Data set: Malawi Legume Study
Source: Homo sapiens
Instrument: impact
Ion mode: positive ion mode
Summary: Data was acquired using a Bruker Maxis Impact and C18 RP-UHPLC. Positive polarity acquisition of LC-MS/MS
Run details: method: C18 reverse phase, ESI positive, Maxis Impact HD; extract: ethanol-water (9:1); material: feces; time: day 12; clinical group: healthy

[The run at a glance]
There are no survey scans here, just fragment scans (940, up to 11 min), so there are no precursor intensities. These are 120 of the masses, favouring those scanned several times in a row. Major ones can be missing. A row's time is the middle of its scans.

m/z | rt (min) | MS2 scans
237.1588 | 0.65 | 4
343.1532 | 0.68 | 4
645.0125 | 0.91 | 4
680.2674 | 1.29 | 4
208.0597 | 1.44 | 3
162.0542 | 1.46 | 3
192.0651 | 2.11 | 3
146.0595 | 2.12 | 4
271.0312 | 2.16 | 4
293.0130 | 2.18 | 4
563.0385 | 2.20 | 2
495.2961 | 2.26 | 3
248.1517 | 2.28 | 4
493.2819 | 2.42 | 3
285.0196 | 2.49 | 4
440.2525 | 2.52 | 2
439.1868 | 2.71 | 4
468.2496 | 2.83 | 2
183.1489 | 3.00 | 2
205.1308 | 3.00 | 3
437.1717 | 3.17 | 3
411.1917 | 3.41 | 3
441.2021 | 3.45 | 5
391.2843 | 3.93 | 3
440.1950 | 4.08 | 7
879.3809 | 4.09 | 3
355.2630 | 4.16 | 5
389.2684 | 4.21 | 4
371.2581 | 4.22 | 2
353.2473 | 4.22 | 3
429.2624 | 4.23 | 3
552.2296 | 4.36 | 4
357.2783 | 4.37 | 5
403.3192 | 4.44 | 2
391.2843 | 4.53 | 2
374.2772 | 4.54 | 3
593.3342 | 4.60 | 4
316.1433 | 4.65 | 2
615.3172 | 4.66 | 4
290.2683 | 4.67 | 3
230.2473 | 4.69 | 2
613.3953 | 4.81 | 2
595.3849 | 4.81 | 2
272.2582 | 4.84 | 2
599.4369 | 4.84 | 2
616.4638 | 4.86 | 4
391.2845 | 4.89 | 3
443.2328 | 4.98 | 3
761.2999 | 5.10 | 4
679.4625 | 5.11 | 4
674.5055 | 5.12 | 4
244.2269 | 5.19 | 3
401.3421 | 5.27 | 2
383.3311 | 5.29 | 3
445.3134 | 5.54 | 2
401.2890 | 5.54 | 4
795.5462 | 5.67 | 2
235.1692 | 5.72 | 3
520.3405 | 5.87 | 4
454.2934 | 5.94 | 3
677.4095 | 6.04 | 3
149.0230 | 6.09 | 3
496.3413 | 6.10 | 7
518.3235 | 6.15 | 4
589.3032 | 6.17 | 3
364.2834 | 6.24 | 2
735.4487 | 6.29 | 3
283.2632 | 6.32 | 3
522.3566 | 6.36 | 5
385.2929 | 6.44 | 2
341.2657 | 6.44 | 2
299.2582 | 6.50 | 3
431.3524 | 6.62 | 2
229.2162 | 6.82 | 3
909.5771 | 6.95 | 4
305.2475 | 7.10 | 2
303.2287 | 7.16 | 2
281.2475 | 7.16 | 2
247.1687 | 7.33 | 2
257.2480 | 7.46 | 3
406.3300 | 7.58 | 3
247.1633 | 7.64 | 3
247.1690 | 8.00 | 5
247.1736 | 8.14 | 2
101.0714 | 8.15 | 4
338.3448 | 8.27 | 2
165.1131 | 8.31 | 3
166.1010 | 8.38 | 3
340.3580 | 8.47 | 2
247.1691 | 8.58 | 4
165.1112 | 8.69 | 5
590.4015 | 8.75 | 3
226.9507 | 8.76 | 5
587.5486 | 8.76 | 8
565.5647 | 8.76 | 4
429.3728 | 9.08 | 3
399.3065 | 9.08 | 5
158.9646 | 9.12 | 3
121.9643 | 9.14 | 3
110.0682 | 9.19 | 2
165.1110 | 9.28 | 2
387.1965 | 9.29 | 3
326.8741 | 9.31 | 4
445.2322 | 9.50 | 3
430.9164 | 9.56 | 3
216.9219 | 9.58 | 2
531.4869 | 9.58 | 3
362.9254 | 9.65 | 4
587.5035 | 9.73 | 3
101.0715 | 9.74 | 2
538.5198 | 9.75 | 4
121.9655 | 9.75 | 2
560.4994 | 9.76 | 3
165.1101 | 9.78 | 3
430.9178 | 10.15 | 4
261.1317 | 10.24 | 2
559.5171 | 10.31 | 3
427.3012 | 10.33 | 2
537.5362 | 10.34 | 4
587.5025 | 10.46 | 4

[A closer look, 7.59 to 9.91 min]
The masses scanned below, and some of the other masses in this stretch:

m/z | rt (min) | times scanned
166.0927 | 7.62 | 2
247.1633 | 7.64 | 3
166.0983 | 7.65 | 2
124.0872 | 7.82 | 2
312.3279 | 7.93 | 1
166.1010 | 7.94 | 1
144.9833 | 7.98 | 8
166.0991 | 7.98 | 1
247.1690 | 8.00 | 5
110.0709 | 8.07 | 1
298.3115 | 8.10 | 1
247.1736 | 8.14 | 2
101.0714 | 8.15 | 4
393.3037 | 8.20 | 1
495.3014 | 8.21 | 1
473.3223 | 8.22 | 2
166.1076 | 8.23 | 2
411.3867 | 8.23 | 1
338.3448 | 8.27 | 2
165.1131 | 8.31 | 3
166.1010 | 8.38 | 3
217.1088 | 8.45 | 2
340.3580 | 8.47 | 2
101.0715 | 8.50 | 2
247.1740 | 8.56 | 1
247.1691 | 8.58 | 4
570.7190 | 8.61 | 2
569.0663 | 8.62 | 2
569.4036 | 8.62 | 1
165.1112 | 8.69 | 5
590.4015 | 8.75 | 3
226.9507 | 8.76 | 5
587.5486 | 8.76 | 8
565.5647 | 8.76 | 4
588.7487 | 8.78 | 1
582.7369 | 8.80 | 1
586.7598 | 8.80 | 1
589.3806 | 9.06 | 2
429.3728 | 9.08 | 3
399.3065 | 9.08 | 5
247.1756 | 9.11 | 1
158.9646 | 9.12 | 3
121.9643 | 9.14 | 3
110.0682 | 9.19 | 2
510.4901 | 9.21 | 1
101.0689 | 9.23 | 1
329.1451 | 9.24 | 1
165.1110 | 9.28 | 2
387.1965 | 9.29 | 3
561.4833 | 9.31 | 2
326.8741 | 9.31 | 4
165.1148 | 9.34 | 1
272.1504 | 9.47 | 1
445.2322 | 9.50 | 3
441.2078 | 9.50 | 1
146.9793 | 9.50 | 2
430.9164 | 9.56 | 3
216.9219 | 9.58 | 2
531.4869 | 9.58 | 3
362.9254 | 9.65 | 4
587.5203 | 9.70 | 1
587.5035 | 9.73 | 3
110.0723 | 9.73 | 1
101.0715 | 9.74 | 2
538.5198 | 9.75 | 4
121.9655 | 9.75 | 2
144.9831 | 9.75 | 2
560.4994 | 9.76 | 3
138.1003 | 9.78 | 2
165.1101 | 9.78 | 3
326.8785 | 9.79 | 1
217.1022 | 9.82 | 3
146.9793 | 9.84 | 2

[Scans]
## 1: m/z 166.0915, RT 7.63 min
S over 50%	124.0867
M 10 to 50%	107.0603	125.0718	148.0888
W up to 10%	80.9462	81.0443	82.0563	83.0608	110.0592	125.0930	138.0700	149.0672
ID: No formula scored well. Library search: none.

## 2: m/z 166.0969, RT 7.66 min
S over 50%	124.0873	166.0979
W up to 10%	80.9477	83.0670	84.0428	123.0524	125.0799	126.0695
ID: Ion C8H12N3O+, likely [M+H]+ of C8H11N3O; structure open. This scan alone may not settle the call. (p = 0.74).
Peak formulas, by exact mass: 124.0873: C6H10N3+ (loss of C2H2O); 166.0979: precursor
Candidates for C8H11N3O [M+H]+, with the chance of each: N-(2,5-dimethylpyrimidin-4-yl)acetamide, CC(=O)Nc1nc(C)ncc1C (in silico) 0.06; N-(2,6-dimethylpyrimidin-4-yl)acetamide, CC(=O)Nc1cc(C)nc(C)n1 (in silico) 0.04; N-(4,6-dimethylpyrimidin-2-yl)acetamide, CC(=O)Nc1nc(C)cc(C)n1 0.04; something else 0.86

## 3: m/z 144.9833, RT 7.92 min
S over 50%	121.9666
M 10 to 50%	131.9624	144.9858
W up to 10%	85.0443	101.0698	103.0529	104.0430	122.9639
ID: Ion formula probably C5H2N2NaS+. This scan alone may not settle the call. Some main peaks are unassigned, so the spectrum may be mixed.

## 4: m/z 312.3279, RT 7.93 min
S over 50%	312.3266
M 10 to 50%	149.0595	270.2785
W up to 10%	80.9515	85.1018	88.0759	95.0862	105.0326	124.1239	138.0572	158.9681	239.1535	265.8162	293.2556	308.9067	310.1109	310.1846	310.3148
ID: Ion formula probably C20H42NO+. This scan alone may not settle the call.

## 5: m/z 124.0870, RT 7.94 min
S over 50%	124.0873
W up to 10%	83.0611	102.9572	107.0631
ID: Ion formula C6H10N3+; adduct and structure open.

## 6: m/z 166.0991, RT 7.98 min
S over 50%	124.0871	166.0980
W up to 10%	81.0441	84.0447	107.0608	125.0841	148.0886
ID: Ion C8H12N3O+, likely [M+H]+ of C8H11N3O; structure open. (p = 0.82).
Peak formulas, by exact mass: 81.0441: C4H5N2+ (loss of C4H7NO); 84.0447: C4H6NO+ (loss of C4H6N2); 107.0608: C6H7N2+ (loss of C2H5NO); 124.0871: C6H10N3+ (loss of C2H2O); 166.0980: precursor
Candidates for C8H11N3O [M+H]+, with the chance of each: N-(2,4-diaminophenyl)acetamide, CC(=O)Nc1ccc(N)cc1N 0.06; CC(=O)Nc1ccc(C)c(N)n1 (in silico) 0.05; CC(=O)Nc1nc(N)ccc1C (in silico) 0.04; CC(=O)Nc1cc(C)cc(N)n1 (in silico) 0.04; something else 0.81

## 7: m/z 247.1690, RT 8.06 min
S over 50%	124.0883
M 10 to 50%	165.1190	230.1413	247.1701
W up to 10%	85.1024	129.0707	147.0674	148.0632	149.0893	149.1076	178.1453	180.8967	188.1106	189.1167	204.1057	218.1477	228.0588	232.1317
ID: Ion formula C12H19N6+; adduct and structure open. This scan alone may not settle the call. (p = 0.91).
Peak formulas, by exact mass: 85.1024: C6H13+ (loss of C6H6N6); 124.0883: C6H10N3+ (loss of C6H9N3); 147.0674: C7H7N4+ (loss of C5H12N2); 149.1076: C9H13N2+ (loss of C3H6N4); 230.1413: C12H16N5+ (loss of NH3)

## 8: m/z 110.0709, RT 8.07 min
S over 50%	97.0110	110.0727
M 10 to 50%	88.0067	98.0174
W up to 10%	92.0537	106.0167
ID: Ion C5H8N3+, likely [M+H]+ of C5H7N3; structure open.

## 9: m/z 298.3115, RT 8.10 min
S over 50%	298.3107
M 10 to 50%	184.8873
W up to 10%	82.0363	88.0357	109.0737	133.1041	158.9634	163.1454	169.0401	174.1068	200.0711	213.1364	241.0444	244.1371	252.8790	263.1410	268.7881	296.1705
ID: Ion formula probably C19H40NO+. This scan alone may not settle the call.

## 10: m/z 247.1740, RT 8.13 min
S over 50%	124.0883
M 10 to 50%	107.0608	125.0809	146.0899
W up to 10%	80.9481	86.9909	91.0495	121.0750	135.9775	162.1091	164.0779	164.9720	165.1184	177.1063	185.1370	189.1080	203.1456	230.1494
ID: The ion at 124.0883 would be the monomer if this is a proton-bound dimer. Tentative formulas, best first: C13H27O2S+, score 0.23. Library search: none.

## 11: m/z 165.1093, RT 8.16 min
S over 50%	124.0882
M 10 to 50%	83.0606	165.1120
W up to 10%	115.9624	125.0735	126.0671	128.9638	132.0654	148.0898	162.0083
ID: By mass alone: 83.0606 C4H7N2+. No formula scored well. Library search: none.

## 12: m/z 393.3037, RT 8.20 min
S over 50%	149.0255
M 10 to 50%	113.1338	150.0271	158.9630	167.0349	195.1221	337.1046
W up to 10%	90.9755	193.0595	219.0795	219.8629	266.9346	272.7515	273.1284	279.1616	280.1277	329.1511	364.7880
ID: Ion formula probably C24H41O4+. This scan alone may not settle the call. Some main peaks are unassigned, so the spectrum may be mixed.

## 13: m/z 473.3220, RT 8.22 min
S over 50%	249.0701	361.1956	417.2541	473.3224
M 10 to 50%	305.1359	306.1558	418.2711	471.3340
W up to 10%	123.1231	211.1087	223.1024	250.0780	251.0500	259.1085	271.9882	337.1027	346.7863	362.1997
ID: Ion formula probably C29H46O3P+. This scan alone may not settle the call.

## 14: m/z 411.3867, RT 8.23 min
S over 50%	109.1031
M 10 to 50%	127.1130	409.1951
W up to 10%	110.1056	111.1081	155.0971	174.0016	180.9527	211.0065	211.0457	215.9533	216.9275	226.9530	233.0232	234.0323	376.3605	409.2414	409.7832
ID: Ion formula C26H51O3+; adduct and structure open. This scan alone may not settle the call. Some main peaks are unassigned, so the spectrum may be mixed.

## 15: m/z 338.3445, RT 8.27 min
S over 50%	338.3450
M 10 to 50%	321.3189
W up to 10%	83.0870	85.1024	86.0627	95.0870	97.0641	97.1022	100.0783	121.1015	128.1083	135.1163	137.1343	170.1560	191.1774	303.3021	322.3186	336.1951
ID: Ion formula C22H44NO+; adduct and structure open. This scan alone may not settle the call.

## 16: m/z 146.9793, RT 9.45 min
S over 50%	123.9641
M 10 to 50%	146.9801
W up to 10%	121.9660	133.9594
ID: Likely inorganic or metal-containing ion. (p = 0.80)

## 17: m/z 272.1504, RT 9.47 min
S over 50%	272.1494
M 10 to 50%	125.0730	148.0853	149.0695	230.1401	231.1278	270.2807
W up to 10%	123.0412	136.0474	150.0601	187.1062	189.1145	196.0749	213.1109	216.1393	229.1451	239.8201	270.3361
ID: Mass differences fit C2H2O to 230.1401, HNCO to 229.1451. No formula scored well. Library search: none.

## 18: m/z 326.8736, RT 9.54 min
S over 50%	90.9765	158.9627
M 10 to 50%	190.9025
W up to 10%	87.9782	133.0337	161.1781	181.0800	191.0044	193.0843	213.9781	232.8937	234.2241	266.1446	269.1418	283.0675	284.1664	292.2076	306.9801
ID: Likely inorganic or metal-containing ion. (p = 0.80)

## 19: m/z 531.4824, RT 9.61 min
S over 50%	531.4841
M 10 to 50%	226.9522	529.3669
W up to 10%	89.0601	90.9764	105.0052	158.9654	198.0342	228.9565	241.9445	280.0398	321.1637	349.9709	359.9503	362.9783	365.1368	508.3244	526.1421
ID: Ion formula C32H64N2NaO2+; adduct and structure open. Another ion of the same compound would help confirm this.

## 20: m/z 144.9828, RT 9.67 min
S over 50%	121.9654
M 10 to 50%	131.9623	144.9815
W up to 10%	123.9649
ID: Likely inorganic or metal-containing ion. (p = 0.80)

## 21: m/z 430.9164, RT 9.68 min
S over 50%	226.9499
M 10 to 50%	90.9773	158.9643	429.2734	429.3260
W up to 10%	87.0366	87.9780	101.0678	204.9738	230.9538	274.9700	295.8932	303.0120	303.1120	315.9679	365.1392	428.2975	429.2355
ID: Likely salt cluster ion. This scan alone may not settle the call. (p = 0.56)

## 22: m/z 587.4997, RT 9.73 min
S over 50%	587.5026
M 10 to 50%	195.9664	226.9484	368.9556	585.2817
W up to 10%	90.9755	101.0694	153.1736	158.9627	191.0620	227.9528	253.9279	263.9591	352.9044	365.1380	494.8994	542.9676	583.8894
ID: Ion formula probably C38H67O4+. This scan alone may not settle the call.

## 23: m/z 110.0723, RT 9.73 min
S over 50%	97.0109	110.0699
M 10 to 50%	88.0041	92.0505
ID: Ion formula probably C5H8N3+. This scan alone may not settle the call.

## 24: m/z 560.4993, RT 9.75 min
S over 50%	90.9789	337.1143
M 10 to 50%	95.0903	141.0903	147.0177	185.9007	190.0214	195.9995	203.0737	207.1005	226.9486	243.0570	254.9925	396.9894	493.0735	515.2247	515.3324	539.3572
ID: Ion formula probably C36H66NO3+. This scan alone may not settle the call.

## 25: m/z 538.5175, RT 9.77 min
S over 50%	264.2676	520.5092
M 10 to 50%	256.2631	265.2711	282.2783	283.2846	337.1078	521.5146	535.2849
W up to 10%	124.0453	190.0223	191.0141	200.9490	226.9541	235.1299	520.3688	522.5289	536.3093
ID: Lipid: Cer 18:1;O2/16:0 (C34H67NO3, [M+H]+).
Peak formulas, by exact mass: 256.2631: C16H34NO+; 264.2676: C18H34N+; 282.2783: C18H36NO+; 520.5092: C34H66NO2+ (loss of H2O)

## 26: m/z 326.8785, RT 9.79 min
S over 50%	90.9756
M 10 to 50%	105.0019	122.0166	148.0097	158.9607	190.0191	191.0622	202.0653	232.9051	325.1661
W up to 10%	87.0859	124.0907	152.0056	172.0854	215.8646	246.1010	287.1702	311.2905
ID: Likely salt cluster ion: C2H4O4Cl2F3Na3K+. This scan alone may not settle the call. (p = 0.93)

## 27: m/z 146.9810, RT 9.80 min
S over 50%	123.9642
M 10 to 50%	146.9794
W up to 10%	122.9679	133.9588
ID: Likely inorganic or metal-containing ion. (p = 0.80)

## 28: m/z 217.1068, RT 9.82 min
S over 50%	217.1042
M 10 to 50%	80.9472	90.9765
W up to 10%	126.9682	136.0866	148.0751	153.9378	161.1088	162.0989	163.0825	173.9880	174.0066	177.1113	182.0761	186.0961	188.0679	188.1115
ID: Likely inorganic or metal-containing ion. This scan alone may not settle the call. (p = 0.69)

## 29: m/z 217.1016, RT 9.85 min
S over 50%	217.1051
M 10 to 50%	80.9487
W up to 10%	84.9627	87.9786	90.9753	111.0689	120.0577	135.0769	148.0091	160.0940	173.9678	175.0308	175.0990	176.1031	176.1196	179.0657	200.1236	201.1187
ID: Likely inorganic or metal-containing ion. This scan alone may not settle the call. (p = 0.68)

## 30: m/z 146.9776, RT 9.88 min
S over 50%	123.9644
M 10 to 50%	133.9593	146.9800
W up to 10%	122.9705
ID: Likely inorganic or metal-containing ion. (p = 0.80)

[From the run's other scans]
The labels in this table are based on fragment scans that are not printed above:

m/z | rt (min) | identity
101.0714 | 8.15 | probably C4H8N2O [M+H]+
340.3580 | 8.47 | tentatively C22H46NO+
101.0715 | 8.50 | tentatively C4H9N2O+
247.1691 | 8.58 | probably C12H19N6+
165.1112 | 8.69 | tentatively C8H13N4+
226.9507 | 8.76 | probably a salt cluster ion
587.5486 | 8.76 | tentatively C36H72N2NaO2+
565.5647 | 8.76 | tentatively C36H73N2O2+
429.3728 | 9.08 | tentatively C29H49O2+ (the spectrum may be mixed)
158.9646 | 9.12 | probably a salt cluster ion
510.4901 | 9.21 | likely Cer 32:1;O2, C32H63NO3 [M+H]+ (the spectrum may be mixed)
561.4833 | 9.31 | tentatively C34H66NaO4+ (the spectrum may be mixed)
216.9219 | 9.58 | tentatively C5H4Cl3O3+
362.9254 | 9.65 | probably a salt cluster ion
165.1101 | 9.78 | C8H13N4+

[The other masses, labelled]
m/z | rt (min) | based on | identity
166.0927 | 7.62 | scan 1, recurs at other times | unlabelled (perhaps background, or a peak's tail)
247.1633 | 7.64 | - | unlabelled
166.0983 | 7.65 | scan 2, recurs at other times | probably C8H11N3O [M+H]+ (perhaps background, or a peak's tail)
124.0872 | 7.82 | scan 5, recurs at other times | probably C6H10N3+ (perhaps background, or a peak's tail)
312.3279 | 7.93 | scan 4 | tentatively C20H42NO+
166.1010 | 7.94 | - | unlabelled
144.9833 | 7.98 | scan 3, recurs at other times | tentatively C5H2N2NaS+ (the spectrum may be mixed) (perhaps background, or a peak's tail)
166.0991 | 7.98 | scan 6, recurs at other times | probably C8H11N3O [M+H]+ (perhaps background, or a peak's tail)
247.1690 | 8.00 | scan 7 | probably C12H19N6+
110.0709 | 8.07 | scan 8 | probably C5H7N3 [M+H]+
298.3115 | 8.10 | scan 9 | tentatively C19H40NO+
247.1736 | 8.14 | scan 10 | unlabelled
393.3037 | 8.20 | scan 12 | tentatively C24H41O4+ (the spectrum may be mixed)
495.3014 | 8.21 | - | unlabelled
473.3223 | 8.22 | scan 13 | tentatively C29H46O3P+
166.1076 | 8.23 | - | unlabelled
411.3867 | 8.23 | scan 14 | probably C26H51O3+ (the spectrum may be mixed)
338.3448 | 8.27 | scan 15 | probably C22H44NO+
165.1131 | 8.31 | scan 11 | unlabelled
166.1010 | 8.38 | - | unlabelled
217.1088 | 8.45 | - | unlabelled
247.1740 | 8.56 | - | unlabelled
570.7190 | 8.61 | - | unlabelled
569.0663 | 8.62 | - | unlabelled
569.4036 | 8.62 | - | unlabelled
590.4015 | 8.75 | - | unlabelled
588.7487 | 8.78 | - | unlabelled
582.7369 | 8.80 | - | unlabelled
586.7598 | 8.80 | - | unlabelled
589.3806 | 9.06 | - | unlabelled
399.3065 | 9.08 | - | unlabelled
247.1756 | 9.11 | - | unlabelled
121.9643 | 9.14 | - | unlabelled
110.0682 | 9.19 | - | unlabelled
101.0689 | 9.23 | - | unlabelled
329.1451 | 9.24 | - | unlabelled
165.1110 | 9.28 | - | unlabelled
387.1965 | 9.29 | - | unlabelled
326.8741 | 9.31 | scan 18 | probably an inorganic or metal-containing ion
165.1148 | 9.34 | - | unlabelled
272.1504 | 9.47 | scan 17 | unlabelled
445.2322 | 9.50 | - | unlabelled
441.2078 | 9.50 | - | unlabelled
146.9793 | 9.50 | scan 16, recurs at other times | probably an inorganic or metal-containing ion (perhaps background, or a peak's tail)
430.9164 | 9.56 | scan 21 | probably a salt cluster ion
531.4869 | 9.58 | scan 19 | probably C32H64N2NaO2+
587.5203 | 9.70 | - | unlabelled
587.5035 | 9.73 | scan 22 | tentatively C38H67O4+
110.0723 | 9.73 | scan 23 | tentatively C5H8N3+
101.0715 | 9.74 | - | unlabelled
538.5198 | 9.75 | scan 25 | Cer 18:1;O2/16:0, C34H67NO3 [M+H]+
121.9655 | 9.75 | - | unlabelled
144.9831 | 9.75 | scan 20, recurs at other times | probably an inorganic or metal-containing ion (perhaps background, or a peak's tail)
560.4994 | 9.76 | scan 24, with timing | tentatively C36H66NO3+, though it may just be [M+Na]+ of the molecule that gives 538.5198 (Cer 18:1;O2/16:0)
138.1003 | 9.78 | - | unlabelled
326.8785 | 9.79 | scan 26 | probably a salt cluster ion
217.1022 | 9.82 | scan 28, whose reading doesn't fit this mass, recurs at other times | unlabelled (perhaps background, or a peak's tail)
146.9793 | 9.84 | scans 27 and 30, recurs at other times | probably an inorganic or metal-containing ion (perhaps background, or a peak's tail)